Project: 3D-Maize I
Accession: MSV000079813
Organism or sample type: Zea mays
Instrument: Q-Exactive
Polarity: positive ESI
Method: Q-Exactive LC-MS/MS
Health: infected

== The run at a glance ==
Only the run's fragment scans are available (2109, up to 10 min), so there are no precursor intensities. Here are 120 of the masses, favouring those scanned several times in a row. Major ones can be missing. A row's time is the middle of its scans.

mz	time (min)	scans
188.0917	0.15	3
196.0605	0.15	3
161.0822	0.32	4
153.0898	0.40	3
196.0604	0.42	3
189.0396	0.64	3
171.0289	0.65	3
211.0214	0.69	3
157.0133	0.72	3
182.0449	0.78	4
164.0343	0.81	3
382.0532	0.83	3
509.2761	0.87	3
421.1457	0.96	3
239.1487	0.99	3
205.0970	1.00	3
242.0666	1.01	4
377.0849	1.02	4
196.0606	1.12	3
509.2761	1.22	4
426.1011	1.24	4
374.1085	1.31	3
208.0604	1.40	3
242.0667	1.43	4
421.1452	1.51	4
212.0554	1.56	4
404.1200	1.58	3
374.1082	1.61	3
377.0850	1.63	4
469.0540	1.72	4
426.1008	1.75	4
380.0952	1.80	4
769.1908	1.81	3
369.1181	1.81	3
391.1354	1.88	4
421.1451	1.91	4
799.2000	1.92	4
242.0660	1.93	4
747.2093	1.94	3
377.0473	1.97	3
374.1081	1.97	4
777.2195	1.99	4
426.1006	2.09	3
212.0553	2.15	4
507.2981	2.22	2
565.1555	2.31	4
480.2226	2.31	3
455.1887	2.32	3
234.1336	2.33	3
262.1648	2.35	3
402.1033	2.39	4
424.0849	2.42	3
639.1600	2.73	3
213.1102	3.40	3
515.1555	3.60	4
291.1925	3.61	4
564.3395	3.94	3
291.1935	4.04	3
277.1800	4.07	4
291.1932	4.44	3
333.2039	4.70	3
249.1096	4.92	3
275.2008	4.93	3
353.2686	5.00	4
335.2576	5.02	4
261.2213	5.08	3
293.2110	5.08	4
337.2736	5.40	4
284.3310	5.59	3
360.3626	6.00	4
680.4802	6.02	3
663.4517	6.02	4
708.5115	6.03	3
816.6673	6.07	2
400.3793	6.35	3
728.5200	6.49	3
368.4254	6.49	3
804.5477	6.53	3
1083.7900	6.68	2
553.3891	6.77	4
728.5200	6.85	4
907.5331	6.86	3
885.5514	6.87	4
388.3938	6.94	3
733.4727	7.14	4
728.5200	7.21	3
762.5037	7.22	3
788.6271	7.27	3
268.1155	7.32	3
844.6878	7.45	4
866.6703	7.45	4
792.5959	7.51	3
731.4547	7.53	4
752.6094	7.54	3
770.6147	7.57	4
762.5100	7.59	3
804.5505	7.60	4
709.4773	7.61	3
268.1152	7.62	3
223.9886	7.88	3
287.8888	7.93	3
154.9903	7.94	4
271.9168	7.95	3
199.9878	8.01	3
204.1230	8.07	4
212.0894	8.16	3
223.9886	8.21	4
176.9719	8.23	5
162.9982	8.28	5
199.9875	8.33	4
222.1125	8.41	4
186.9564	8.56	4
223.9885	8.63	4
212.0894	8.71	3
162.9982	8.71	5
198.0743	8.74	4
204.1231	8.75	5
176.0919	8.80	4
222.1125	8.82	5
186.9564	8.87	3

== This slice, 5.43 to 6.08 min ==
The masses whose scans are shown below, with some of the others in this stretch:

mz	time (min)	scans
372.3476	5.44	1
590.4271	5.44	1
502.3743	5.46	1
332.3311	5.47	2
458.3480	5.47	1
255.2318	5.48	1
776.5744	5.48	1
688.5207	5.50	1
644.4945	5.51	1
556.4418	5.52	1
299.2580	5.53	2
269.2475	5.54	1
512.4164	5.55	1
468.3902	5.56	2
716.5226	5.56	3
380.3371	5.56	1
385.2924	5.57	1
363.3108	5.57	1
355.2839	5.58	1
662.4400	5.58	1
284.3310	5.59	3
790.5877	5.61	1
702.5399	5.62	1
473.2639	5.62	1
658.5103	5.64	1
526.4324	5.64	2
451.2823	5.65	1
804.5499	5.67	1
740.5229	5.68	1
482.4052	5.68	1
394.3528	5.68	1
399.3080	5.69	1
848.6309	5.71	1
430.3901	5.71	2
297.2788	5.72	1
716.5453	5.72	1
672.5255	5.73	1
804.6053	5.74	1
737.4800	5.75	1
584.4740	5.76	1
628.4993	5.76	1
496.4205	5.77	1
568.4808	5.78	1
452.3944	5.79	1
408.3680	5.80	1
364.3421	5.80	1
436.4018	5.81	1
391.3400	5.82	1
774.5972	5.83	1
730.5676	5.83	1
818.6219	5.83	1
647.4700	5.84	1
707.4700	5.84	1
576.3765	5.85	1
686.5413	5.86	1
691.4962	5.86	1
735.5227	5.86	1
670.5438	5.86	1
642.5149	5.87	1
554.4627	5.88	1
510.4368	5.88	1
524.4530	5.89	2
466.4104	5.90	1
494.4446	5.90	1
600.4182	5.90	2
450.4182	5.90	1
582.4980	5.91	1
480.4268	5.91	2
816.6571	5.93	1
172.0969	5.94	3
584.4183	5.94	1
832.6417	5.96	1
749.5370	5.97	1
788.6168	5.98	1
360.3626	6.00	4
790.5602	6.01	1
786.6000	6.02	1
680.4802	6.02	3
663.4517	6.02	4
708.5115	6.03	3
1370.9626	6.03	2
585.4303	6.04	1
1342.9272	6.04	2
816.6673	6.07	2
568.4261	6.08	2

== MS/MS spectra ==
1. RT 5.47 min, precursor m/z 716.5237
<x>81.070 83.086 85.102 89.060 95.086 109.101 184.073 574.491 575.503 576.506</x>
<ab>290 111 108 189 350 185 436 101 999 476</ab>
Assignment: The ion is C39H75NO8P+. Likely class: Glycerophospholipids.
Peak formulas, by exact mass:
81.070 C6H9+
83.086 C6H11+
85.102 C6H13+
95.086 C7H11+
109.101 C8H13+
184.073 C5H15NO4P+
575.503 C37H67O4+

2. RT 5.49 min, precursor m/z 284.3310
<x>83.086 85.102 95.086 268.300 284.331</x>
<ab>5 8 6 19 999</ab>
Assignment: The ion is C19H42N+. Likely class: Organonitrogen compounds.
Peak formulas, by exact mass:
83.086 C6H11+
85.102 C6H13+
268.300 C18H38N+
284.331 precursor

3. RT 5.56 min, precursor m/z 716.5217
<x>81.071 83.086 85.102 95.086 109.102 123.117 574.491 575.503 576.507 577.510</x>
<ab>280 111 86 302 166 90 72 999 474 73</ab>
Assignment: The ion is C39H75NO8P+. Likely class: Glycerophospholipids.
Peak formulas, by exact mass:
81.071 C6H9+
83.086 C6H11+
85.102 C6H13+
95.086 C7H11+
109.102 C8H13+
123.117 C9H15+
575.503 C37H67O4+

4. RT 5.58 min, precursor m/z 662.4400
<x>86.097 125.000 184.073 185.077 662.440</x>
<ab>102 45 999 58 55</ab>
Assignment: Likely the lipid PS O-28:2 (C34H64NO9P, [M+H]+).
Peak formulas, by exact mass:
86.097 C5H12N+
125.000 C2H6O4P+
184.073 C5H15NO4P+
662.440 precursor

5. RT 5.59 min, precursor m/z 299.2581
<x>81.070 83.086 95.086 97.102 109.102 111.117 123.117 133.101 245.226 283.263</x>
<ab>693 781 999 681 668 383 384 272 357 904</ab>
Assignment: The ion is C18H35O3+.
Peak formulas, by exact mass:
81.070 C6H9+
83.086 C6H11+
95.086 C7H11+
97.102 C7H13+
109.102 C8H13+
111.117 C8H15+
123.117 C9H15+
133.101 C10H13+
245.226 C18H29+

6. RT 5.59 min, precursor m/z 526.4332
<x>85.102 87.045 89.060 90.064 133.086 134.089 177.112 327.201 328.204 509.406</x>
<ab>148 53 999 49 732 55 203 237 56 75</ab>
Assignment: Likely formula C27H56O8 ([M+NH4]+, ion C27H60NO8+). Likely class: Organooxygen compounds.
Ranked candidates for C27H56O8 [M+NH4]+:
CCCCCCCCCCCCCOCCOCCOCCOCCOCCOCCOCCO 0.19
CCCCCCCCCCCC(C)OCCOCCOCCOCCOCCOCCOCCO (in silico) 0.10
none of these 0.71
Peak formulas, by exact mass:
85.102 C6H13+
87.045 C4H7O2+
327.201 C14H31O8+
509.406 C27H57O8+

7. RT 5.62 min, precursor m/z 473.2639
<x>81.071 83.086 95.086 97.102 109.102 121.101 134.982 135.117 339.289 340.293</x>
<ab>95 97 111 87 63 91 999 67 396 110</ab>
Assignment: Tentatively CCCCCCCCC=CCCCCCCCC(=O)OCC(O)COP(=O)(O)OC or a related isomer (C22H43O7P, [M+Na]+). Likely class: Glycerophospholipids.
Ranked candidates for C22H43O7P [M+Na]+:
CCCCCCCCC=CCCCCCCCC(=O)OCC(O)COP(=O)(O)OC 0.36
CCCCCCCCC=CCCCCCCCC(=O)OC(CO)COP(=O)(O)OC 0.16
none of these 0.48
Peak formulas, by exact mass:
81.071 C6H9+
83.086 C6H11+
95.086 C7H11+
97.102 C7H13+
109.102 C8H13+
121.101 C9H13+
134.982 CH5NaO4P+
135.117 C10H15+
339.289 C21H39O3+

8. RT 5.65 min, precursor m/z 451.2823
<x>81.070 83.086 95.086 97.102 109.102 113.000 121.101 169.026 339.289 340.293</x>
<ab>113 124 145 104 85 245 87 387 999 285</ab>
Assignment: Elutes with scan 7, and together they fit one molecule, C22H43O7P, as [M+Na]+ there and [M+H]+ here. Tentatively CCCCCCCCC=CCCCCCCCC(=O)OCC(O)COP(=O)(O)OC or a related isomer (C22H43O7P, [M+H]+). Likely class: Glycerophospholipids.
Peak formulas, by exact mass:
81.070 C6H9+
83.086 C6H11+
95.086 C7H11+
97.102 C7H13+
109.102 C8H13+
113.000 CH6O4P+
121.101 C9H13+
169.026 C4H10O5P+
339.289 C21H39O3+

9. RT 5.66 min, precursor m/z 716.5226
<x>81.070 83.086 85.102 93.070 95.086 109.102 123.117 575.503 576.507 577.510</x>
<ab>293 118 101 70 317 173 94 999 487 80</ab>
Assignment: PE 34:2, C39H74NO8P, [M+H]+; phosphatidylethanolamine by its class-specific fragments.
Peak formulas, by exact mass:
81.070 C6H9+
83.086 C6H11+
85.102 C6H13+
93.070 C7H9+
95.086 C7H11+
109.102 C8H13+
123.117 C9H15+
575.503 C37H67O4+

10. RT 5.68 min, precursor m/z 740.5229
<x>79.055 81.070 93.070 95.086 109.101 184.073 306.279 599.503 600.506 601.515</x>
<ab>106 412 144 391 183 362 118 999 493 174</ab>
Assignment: The ion is C41H75NO8P+. Likely class: Glycerophospholipids.
Peak formulas, by exact mass:
79.055 C6H7+
81.070 C6H9+
93.070 C7H9+
95.086 C7H11+
109.101 C8H13+
184.073 C5H15NO4P+
306.279 C20H36NO+
599.503 C39H67O4+

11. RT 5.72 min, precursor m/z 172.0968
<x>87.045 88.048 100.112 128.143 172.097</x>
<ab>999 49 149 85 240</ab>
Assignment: The ion is C8H14NO3+.
Peak formulas, by exact mass:
87.045 C4H7O2+
100.112 C6H14N+
172.097 precursor

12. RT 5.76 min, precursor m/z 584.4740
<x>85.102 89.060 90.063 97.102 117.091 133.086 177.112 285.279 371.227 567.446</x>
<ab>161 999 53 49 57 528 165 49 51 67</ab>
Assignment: Tentatively CCCCCCCCCCCCCCOCCOCCOCCOCCOCCOCCOCCOCCO or a related isomer (C30H62O9, [M+NH4]+). Likely class: Organooxygen compounds.
Peak formulas, by exact mass:
85.102 C6H13+
89.060 C4H9O2+
97.102 C7H13+
117.091 C6H13O2+
133.086 C6H13O3+
177.112 C8H17O4+
285.279 C18H37O2+
371.227 C16H35O9+
567.446 C30H63O9+

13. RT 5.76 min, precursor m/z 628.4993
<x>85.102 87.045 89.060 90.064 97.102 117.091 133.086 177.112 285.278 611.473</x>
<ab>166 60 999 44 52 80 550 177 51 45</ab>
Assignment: Tentatively CCCCCCCCCCCCCCOCCOCCOCCOCCOCCOCCOCCOCCOCCO or a related isomer (C32H66O10, [M+NH4]+). Likely class: Organooxygen compounds.
Peak formulas, by exact mass:
85.102 C6H13+
87.045 C4H7O2+
89.060 C4H9O2+
97.102 C7H13+
117.091 C6H13O2+
133.086 C6H13O3+
177.112 C8H17O4+
285.278 C18H37O2+
611.473 C32H67O10+

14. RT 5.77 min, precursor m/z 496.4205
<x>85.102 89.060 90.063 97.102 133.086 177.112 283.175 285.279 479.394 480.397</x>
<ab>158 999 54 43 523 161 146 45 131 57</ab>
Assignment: Tentatively 3,6,9,12,15,18-Hexaoxadotriacontan-1-ol, CCCCCCCCCCCCCCOCCOCCOCCOCCOCCOCCO or a related isomer (C26H54O7, [M+NH4]+). Likely class: Organooxygen compounds.
Peak formulas, by exact mass:
85.102 C6H13+
97.102 C7H13+
283.175 C12H27O7+
479.394 C26H55O7+

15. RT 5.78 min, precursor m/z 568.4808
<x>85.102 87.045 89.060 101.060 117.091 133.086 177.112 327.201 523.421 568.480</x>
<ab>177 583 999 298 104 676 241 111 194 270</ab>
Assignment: Likely formula C30H62O8 ([M+NH4]+, ion C30H66NO8+). This scan alone may not settle the call.
Ranked candidates for C30H62O8 [M+NH4]+:
CCCCCCCCCCCCCCCCOCCOCCOCCOCCOCCOCCOCCO 0.42
none of these 0.58
Peak formulas, by exact mass:
85.102 C6H13+
87.045 C4H7O2+
101.060 C5H9O2+
117.091 C6H13O2+
327.201 C14H31O8+
523.421 C28H59O8+
568.480 precursor

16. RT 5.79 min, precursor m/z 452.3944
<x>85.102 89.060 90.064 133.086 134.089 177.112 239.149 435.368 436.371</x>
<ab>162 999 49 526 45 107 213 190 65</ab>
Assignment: Tentatively CCCCCCCCCCCCCCOCCOCCOCCOCCOCCO or a related isomer (C24H50O6, [M+NH4]+). Likely class: Organooxygen compounds.
Peak formulas, by exact mass:
85.102 C6H13+
239.149 C10H23O6+
435.368 C24H51O6+

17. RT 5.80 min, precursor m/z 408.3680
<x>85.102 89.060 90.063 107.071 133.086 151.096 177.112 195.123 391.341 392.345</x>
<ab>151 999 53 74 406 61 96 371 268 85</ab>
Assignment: Tentatively 2-[2-[2-(2-tetradecoxyethoxy)ethoxy]ethoxy]ethanol, CCCCCCCCCCCCCCOCCOCCOCCOCCO or a related isomer (C22H46O5, [M+NH4]+). Likely class: Organooxygen compounds.
Peak formulas, by exact mass:
85.102 C6H13+
107.071 C4H11O3+
151.096 C6H15O4+
195.123 C8H19O5+
391.341 C22H47O5+

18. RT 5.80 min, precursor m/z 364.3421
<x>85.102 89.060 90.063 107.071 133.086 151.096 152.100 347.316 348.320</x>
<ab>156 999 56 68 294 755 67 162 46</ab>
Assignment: Tentatively 2-[2-(2-tetradecoxyethoxy)ethoxy]ethanol, CCCCCCCCCCCCCCOCCOCCOCCO or a related isomer (C20H42O4, [M+NH4]+). Likely class: Organooxygen compounds.
Peak formulas, by exact mass:
85.102 C6H13+
107.071 C4H11O3+
151.096 C6H15O4+
347.316 C20H43O4+

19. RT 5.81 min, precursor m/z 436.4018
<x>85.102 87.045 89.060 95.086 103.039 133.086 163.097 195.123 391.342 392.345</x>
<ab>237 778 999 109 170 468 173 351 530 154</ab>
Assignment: Likely formula C24H50O5 ([M+NH4]+, ion C24H54NO5+). This scan alone may not settle the call.
Ranked candidates for C24H50O5 [M+NH4]+:
2-[2-[2-(2-hexadecoxyethoxy)ethoxy]ethoxy]ethanol, CCCCCCCCCCCCCCCCOCCOCCOCCOCCO 0.32
none of these 0.68
Peak formulas, by exact mass:
85.102 C6H13+
87.045 C4H7O2+
95.086 C7H11+
103.039 C4H7O3+
163.097 C7H15O4+
195.123 C8H19O5+
391.342 C22H47O5+

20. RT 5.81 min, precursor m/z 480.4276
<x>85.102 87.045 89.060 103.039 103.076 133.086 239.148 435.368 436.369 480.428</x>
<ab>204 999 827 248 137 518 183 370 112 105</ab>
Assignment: Likely formula C26H54O6 ([M+NH4]+, ion C26H58NO6+). Likely class: Organooxygen compounds. This scan alone may not settle the call.
Ranked candidates for C26H54O6 [M+NH4]+:
2-[2-[2-[2-(2-hexadecoxyethoxy)ethoxy]ethoxy]ethoxy]ethanol, CCCCCCCCCCCCCCCCOCCOCCOCCOCCOCCO 0.39
none of these 0.61
Peak formulas, by exact mass:
85.102 C6H13+
87.045 C4H7O2+
103.039 C4H7O3+
103.076 C5H11O2+
435.368 C24H51O6+
480.428 precursor

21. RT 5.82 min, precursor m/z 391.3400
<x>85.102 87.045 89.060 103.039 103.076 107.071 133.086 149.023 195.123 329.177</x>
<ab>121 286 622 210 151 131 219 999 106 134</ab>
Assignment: Elutes with scan 17, and the two masses fit one molecule, C22H46O5, as [M+NH4]+ there and [M+H]+ here. The ion is then C22H47O5+.
Peak formulas, by exact mass:
85.102 C6H13+
87.045 C4H7O2+
103.039 C4H7O3+
103.076 C5H11O2+
107.071 C4H11O3+
195.123 C8H19O5+

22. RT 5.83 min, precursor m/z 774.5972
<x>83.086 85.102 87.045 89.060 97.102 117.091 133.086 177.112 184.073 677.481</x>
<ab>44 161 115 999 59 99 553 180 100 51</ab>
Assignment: Likely formula C39H80O13 ([M+NH4]+, ion C39H84NO13+). Likely class: Organooxygen compounds.
Ranked candidates for C39H80O13 [M+NH4]+:
CCCCCCCCCCCCCCCOCCOCCOCCOCCOCCOCCOCCOCCOCCOCCOCCOCCO 0.49
none of these 0.51
Peak formulas, by exact mass:
83.086 C6H11+
85.102 C6H13+
87.045 C4H7O2+
89.060 C4H9O2+
97.102 C7H13+
117.091 C6H13O2+
133.086 C6H13O3+
177.112 C8H17O4+

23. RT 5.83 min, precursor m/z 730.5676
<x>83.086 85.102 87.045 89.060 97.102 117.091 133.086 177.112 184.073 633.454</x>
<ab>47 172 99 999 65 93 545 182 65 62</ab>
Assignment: Tentatively CCCCCCCCCCCCCCCOCCOCCOCCOCCOCCOCCOCCOCCOCCOCCOCCO or a related isomer (C37H76O12, [M+NH4]+). Likely class: Organooxygen compounds.
Ranked candidates for C37H76O12 [M+NH4]+:
CCCCCCCCCCCCCCCOCCOCCOCCOCCOCCOCCOCCOCCOCCOCCOCCO 0.41
none of these 0.59
Peak formulas, by exact mass:
83.086 C6H11+
85.102 C6H13+
87.045 C4H7O2+
89.060 C4H9O2+
97.102 C7H13+
117.091 C6H13O2+
133.086 C6H13O3+
177.112 C8H17O4+

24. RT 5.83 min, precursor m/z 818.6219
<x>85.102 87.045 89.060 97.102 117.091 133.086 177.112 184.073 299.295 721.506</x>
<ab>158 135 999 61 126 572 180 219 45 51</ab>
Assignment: Likely formula C41H84O14 ([M+NH4]+, ion C41H88NO14+).
Ranked candidates for C41H84O14 [M+NH4]+:
CCCCCCCCCCCCCCCOCCOCCOCCOCCOCCOCCOCCOCCOCCOCCOCCOCCOCCO 0.50
none of these 0.50
Peak formulas, by exact mass:
85.102 C6H13+
87.045 C4H7O2+
89.060 C4H9O2+
97.102 C7H13+
117.091 C6H13O2+
133.086 C6H13O3+
177.112 C8H17O4+
299.295 C19H39O2+

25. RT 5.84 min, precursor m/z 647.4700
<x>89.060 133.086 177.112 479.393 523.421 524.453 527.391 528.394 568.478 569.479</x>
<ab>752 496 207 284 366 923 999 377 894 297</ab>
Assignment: Likely formula C33H68O10 ([M+Na]+, ion C33H68NaO10+). Likely class: Organooxygen compounds. This ion alone may not settle the call.
Peak formulas, by exact mass:
89.060 C4H9O2+
133.086 C6H13O3+
177.112 C8H17O4+
523.421 C28H59O8+
527.391 C28H56NaO7+

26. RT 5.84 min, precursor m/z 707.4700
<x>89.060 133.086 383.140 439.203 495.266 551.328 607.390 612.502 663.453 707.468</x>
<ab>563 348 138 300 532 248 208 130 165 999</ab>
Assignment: Low-mass fragments fit 133.086 C6H13O3+, 89.060 C4H9O2+.

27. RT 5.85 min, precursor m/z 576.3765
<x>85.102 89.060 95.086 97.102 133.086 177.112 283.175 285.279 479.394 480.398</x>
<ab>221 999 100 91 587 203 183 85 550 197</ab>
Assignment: Tentatively CCCCCCCCCCCCCCOCCOCCOCCOCCOCCOCCOS(=O)(=O)O or a related isomer (C26H54O10S, [M+NH4]+). Likely class: Organic sulfuric acids and derivatives.
Peak formulas, by exact mass:
85.102 C6H13+
89.060 C4H9O2+
95.086 C7H11+
97.102 C7H13+
133.086 C6H13O3+
177.112 C8H17O4+
283.175 C12H27O7+
285.279 C18H37O2+
479.394 C26H55O7+

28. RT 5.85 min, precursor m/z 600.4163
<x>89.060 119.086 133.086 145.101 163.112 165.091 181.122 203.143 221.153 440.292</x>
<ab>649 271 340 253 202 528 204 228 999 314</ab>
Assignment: Low-mass fragments fit 145.101 C11H13+, 119.086 C9H11+, 89.060 C4H9O2+.

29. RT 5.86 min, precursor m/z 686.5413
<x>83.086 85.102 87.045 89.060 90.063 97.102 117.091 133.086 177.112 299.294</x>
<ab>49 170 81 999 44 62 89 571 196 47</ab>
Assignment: Tentatively CCCCCCCCCCCCCCCOCCOCCOCCOCCOCCOCCOCCOCCOCCOCCO or a related isomer (C35H72O11, [M+NH4]+). Likely class: Organooxygen compounds.
Peak formulas, by exact mass:
83.086 C6H11+
85.102 C6H13+
87.045 C4H7O2+
89.060 C4H9O2+
97.102 C7H13+
117.091 C6H13O2+
133.086 C6H13O3+
177.112 C8H17O4+
299.294 C19H39O2+

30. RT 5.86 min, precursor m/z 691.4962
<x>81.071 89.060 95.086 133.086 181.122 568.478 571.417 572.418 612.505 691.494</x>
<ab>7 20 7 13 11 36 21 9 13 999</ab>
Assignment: Appears at about the same time as scan 29, and together they fit one molecule, C35H72O11, as [M+NH4]+ there and [M+Na]+ here. So this ion is probably C35H72NaO11+.

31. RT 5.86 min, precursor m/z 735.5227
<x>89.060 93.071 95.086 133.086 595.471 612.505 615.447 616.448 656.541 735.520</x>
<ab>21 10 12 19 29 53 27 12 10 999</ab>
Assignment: Appears at about the same time as scan 23, and the two masses fit one molecule, C37H76O12, as [M+NH4]+ there and [M+Na]+ here. The ion is then C37H76NaO12+.

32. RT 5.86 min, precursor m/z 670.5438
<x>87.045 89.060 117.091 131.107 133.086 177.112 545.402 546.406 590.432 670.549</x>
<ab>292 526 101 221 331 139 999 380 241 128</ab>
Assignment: Ion formula probably C35H76NO10+. This scan alone may not settle the call.

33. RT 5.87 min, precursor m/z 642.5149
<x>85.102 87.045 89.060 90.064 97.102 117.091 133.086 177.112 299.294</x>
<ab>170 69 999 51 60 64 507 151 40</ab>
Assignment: Comes out with scan 25, and the two masses fit one molecule, C33H68O10, as [M+Na]+ there and [M+NH4]+ here. Tentatively CCCCCCCCCCCCCCCOCCOCCOCCOCCOCCOCCOCCOCCOCCO or a related isomer (C33H68O10, [M+NH4]+). Likely class: Organooxygen compounds.
Peak formulas, by exact mass:
85.102 C6H13+
87.045 C4H7O2+
89.060 C4H9O2+
97.102 C7H13+
117.091 C6H13O2+
133.086 C6H13O3+
177.112 C8H17O4+
299.294 C19H39O2+

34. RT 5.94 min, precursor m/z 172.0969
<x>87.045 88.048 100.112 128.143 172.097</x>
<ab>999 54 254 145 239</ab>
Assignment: The ion is C8H14NO3+.
Peak formulas, by exact mass:
87.045 C4H7O2+
100.112 C6H14N+
172.097 precursor

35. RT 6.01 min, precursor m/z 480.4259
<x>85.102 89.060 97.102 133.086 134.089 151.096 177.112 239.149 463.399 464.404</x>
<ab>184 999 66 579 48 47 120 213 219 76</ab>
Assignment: Likely formula C26H54O6 ([M+NH4]+, ion C26H58NO6+). Likely class: Organooxygen compounds.
Ranked candidates for C26H54O6 [M+NH4]+:
2-[2-[2-[2-(2-hexadecoxyethoxy)ethoxy]ethoxy]ethoxy]ethanol, CCCCCCCCCCCCCCCCOCCOCCOCCOCCOCCO 0.48
none of these 0.52
Peak formulas, by exact mass:
85.102 C6H13+
97.102 C7H13+
151.096 C6H15O4+
239.149 C10H23O6+
463.399 C26H55O6+

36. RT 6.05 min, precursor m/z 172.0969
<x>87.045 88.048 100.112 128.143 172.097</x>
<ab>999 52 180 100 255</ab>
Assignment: The ion is C8H14NO3+.
Peak formulas, by exact mass:
87.045 C4H7O2+
100.112 C6H14N+
172.097 precursor

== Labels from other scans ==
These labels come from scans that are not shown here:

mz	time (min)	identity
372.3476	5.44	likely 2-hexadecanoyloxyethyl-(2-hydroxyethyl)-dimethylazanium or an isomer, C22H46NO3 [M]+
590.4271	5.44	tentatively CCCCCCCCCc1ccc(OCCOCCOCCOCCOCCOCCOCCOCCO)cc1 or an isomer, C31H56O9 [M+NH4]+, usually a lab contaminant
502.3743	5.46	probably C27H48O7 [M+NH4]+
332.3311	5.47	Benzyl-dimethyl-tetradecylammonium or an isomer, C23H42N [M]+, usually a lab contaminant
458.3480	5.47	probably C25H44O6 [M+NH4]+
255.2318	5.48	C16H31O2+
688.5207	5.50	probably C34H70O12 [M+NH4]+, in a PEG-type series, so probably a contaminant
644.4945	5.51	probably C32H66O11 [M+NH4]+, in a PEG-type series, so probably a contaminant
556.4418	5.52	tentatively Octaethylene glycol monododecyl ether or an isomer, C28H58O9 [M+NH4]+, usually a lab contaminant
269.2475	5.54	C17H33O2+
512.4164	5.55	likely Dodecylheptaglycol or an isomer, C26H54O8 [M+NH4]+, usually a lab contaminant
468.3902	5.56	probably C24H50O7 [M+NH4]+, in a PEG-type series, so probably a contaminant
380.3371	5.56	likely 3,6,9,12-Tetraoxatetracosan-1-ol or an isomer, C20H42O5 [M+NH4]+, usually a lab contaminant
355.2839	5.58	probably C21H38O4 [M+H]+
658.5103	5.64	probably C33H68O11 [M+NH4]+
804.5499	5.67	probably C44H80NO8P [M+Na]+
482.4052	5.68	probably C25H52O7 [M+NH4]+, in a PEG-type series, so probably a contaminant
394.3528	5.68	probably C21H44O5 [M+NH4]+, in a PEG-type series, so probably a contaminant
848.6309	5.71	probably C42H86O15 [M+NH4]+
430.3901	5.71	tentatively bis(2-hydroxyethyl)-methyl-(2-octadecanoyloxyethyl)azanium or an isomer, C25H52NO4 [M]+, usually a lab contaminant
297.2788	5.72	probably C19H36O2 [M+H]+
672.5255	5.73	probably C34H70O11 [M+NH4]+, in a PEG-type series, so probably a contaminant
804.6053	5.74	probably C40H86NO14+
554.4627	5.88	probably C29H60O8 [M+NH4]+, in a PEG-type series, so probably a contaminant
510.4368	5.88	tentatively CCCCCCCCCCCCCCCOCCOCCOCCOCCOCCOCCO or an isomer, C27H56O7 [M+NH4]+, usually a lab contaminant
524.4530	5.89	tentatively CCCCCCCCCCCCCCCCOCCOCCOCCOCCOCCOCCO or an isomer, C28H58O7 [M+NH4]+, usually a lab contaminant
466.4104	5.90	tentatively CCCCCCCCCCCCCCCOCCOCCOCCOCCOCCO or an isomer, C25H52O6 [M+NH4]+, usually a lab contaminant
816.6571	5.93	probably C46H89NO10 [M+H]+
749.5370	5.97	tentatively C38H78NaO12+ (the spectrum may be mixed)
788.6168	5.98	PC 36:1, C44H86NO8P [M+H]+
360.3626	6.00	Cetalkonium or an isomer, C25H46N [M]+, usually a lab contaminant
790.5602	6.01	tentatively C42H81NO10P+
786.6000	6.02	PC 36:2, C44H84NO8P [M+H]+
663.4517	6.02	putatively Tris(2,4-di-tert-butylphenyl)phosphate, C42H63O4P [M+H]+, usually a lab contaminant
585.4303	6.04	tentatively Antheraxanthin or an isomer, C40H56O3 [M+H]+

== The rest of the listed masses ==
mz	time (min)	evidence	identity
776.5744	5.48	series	likely an ethoxylated polymer, one of a series with steps of C2H4O
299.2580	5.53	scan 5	C18H35O3+
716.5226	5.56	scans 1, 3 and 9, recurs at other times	PE 34:2, C39H74NO8P [M+H]+ (perhaps background, or a peak's tail)
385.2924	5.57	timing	probably [M+Na]+ of the molecule that gives 380.3371 (likely 3,6,9,12-Tetraoxatetracosan-1-ol or an isomer), usually a lab contaminant
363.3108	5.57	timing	probably [M+H]+ of the molecule that gives 380.3371 (likely 3,6,9,12-Tetraoxatetracosan-1-ol or an isomer), usually a lab contaminant
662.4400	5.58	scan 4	likely PS O-28:2, C34H64NO9P [M+H]+
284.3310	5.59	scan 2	C19H42N+
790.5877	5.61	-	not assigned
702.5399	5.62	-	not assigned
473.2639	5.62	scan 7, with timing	probably [M+Na]+ of the molecule that gives 451.2823 (tentatively CCCCCCCCC=CCCCCCCCC(=O)OCC(O)COP(=O)(O)OC or an isomer)
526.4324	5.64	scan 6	probably C27H56O8 [M+NH4]+, in a PEG-type series, so probably a contaminant
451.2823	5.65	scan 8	tentatively CCCCCCCCC=CCCCCCCCC(=O)OCC(O)COP(=O)(O)OC or an isomer, C22H43O7P [M+H]+
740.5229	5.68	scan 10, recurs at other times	C41H75NO8P+ (perhaps background, or a peak's tail)
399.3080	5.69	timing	probably [M+Na]+ of the molecule that gives 394.3528 (C21H44O5), in a PEG-type series, so probably a contaminant
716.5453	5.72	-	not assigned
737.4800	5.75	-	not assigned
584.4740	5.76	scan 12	tentatively CCCCCCCCCCCCCCOCCOCCOCCOCCOCCOCCOCCOCCO or an isomer, C30H62O9 [M+NH4]+, usually a lab contaminant
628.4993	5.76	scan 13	tentatively CCCCCCCCCCCCCCOCCOCCOCCOCCOCCOCCOCCOCCOCCO or an isomer, C32H66O10 [M+NH4]+, usually a lab contaminant
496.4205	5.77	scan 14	tentatively 3,6,9,12,15,18-Hexaoxadotriacontan-1-ol or an isomer, C26H54O7 [M+NH4]+, usually a lab contaminant
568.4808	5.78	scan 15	probably C30H62O8 [M+NH4]+
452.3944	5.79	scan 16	tentatively CCCCCCCCCCCCCCOCCOCCOCCOCCOCCO or an isomer, C24H50O6 [M+NH4]+, usually a lab contaminant
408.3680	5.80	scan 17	tentatively 2-[2-[2-(2-tetradecoxyethoxy)ethoxy]ethoxy]ethanol or an isomer, C22H46O5 [M+NH4]+, usually a lab contaminant
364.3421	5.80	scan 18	tentatively 2-[2-(2-tetradecoxyethoxy)ethoxy]ethanol or an isomer, C20H42O4 [M+NH4]+, usually a lab contaminant
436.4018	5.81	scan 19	probably C24H50O5 [M+NH4]+
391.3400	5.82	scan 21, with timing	probably [M+H]+ of the molecule that gives 408.3680 (C22H46O5), usually a lab contaminant
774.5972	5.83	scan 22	probably C39H80O13 [M+NH4]+
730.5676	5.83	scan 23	tentatively CCCCCCCCCCCCCCCOCCOCCOCCOCCOCCOCCOCCOCCOCCOCCOCCO or an isomer, C37H76O12 [M+NH4]+, usually a lab contaminant
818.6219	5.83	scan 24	probably C41H84O14 [M+NH4]+
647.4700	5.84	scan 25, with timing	probably [M+Na]+ of the molecule that gives 642.5149 (tentatively CCCCCCCCCCCCCCCOCCOCCOCCOCCOCCOCCOCCOCCOCCO or an isomer), usually a lab contaminant
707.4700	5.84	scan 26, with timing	probably [M+K]+ of the molecule that gives 686.5413 (C35H72O11), usually a lab contaminant
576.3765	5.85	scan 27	tentatively CCCCCCCCCCCCCCOCCOCCOCCOCCOCCOCCOS(=O)(=O)O or an isomer, C26H54O10S [M+NH4]+, usually a lab contaminant
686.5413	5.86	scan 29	tentatively CCCCCCCCCCCCCCCOCCOCCOCCOCCOCCOCCOCCOCCOCCOCCO or an isomer, C35H72O11 [M+NH4]+, usually a lab contaminant
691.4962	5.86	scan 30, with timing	probably [M+Na]+ of the molecule that gives 686.5413 (C35H72O11), usually a lab contaminant
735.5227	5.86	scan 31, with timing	probably [M+Na]+ of the molecule that gives 730.5676 (C37H76O12), usually a lab contaminant
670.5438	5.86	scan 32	tentatively C35H76NO10+
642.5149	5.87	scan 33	tentatively CCCCCCCCCCCCCCCOCCOCCOCCOCCOCCOCCOCCOCCOCCO or an isomer, C33H68O10 [M+NH4]+, usually a lab contaminant
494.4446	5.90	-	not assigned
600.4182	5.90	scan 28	not assigned
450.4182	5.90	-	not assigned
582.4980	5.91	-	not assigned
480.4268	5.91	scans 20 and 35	probably C26H54O6 [M+NH4]+
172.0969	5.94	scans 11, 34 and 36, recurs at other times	C8H14NO3+ (perhaps background, or a peak's tail)
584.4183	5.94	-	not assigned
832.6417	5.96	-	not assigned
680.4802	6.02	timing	probably [M+NH4]+ of the molecule that gives 663.4517 (putatively Tris(2,4-di-tert-butylphenyl)phosphate), usually a lab contaminant
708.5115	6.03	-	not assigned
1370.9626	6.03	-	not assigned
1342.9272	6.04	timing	probably [2M+NH4]+ of the molecule that gives 663.4517 (putatively Tris(2,4-di-tert-butylphenyl)phosphate), usually a lab contaminant
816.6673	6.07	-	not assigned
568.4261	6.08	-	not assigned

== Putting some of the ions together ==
- At 5.56 min, 3 masses probably come from one molecule, likely 3,6,9,12-Tetraoxatetracosan-1-ol or an isomer (C20H42O5), usually a lab contaminant: 380.3371 [M+NH4]+, 363.3108 [M+H]+ and 385.2924 [M+Na]+.
- At 5.65 min, 2 masses probably come from one molecule, tentatively CCCCCCCCC=CCCCCCCCC(=O)OCC(O)COP(=O)(O)OC or an isomer (C22H43O7P): 451.2823 [M+H]+ and 473.2639 [M+Na]+.
- At 5.68 min, 2 masses probably come from one molecule, C21H44O5, in a PEG-type series, so probably a contaminant: 394.3528 [M+NH4]+ and 399.3080 [M+Na]+.
- At 5.80 min, 2 masses probably come from one molecule, tentatively 2-[2-[2-(2-tetradecoxyethoxy)ethoxy]ethoxy]ethanol or an isomer (C22H46O5), usually a lab contaminant: 408.3680 [M+NH4]+ and 391.3400 [M+H]+.
- At 5.83 min, 2 masses probably come from one molecule, tentatively CCCCCCCCCCCCCCCOCCOCCOCCOCCOCCOCCOCCOCCOCCOCCOCCO or an isomer (C37H76O12), usually a lab contaminant: 730.5676 [M+NH4]+ and 735.5227 [M+Na]+.
- At 5.86 min, 3 masses probably come from one molecule, tentatively CCCCCCCCCCCCCCCOCCOCCOCCOCCOCCOCCOCCOCCOCCOCCO or an isomer (C35H72O11), usually a lab contaminant: 686.5413 [M+NH4]+, 691.4962 [M+Na]+ and 707.4700 [M+K]+.
- At 5.87 min, 2 masses probably come from one molecule, tentatively CCCCCCCCCCCCCCCOCCOCCOCCOCCOCCOCCOCCOCCOCCO or an isomer (C33H68O10), usually a lab contaminant: 642.5149 [M+NH4]+ and 647.4700 [M+Na]+.
- At 6.02 min, 3 masses probably come from one molecule, putatively Tris(2,4-di-tert-butylphenyl)phosphate (C42H63O4P), usually a lab contaminant: 663.4517 [M+H]+, 680.4802 [M+NH4]+ and 1342.9272 [2M+NH4]+.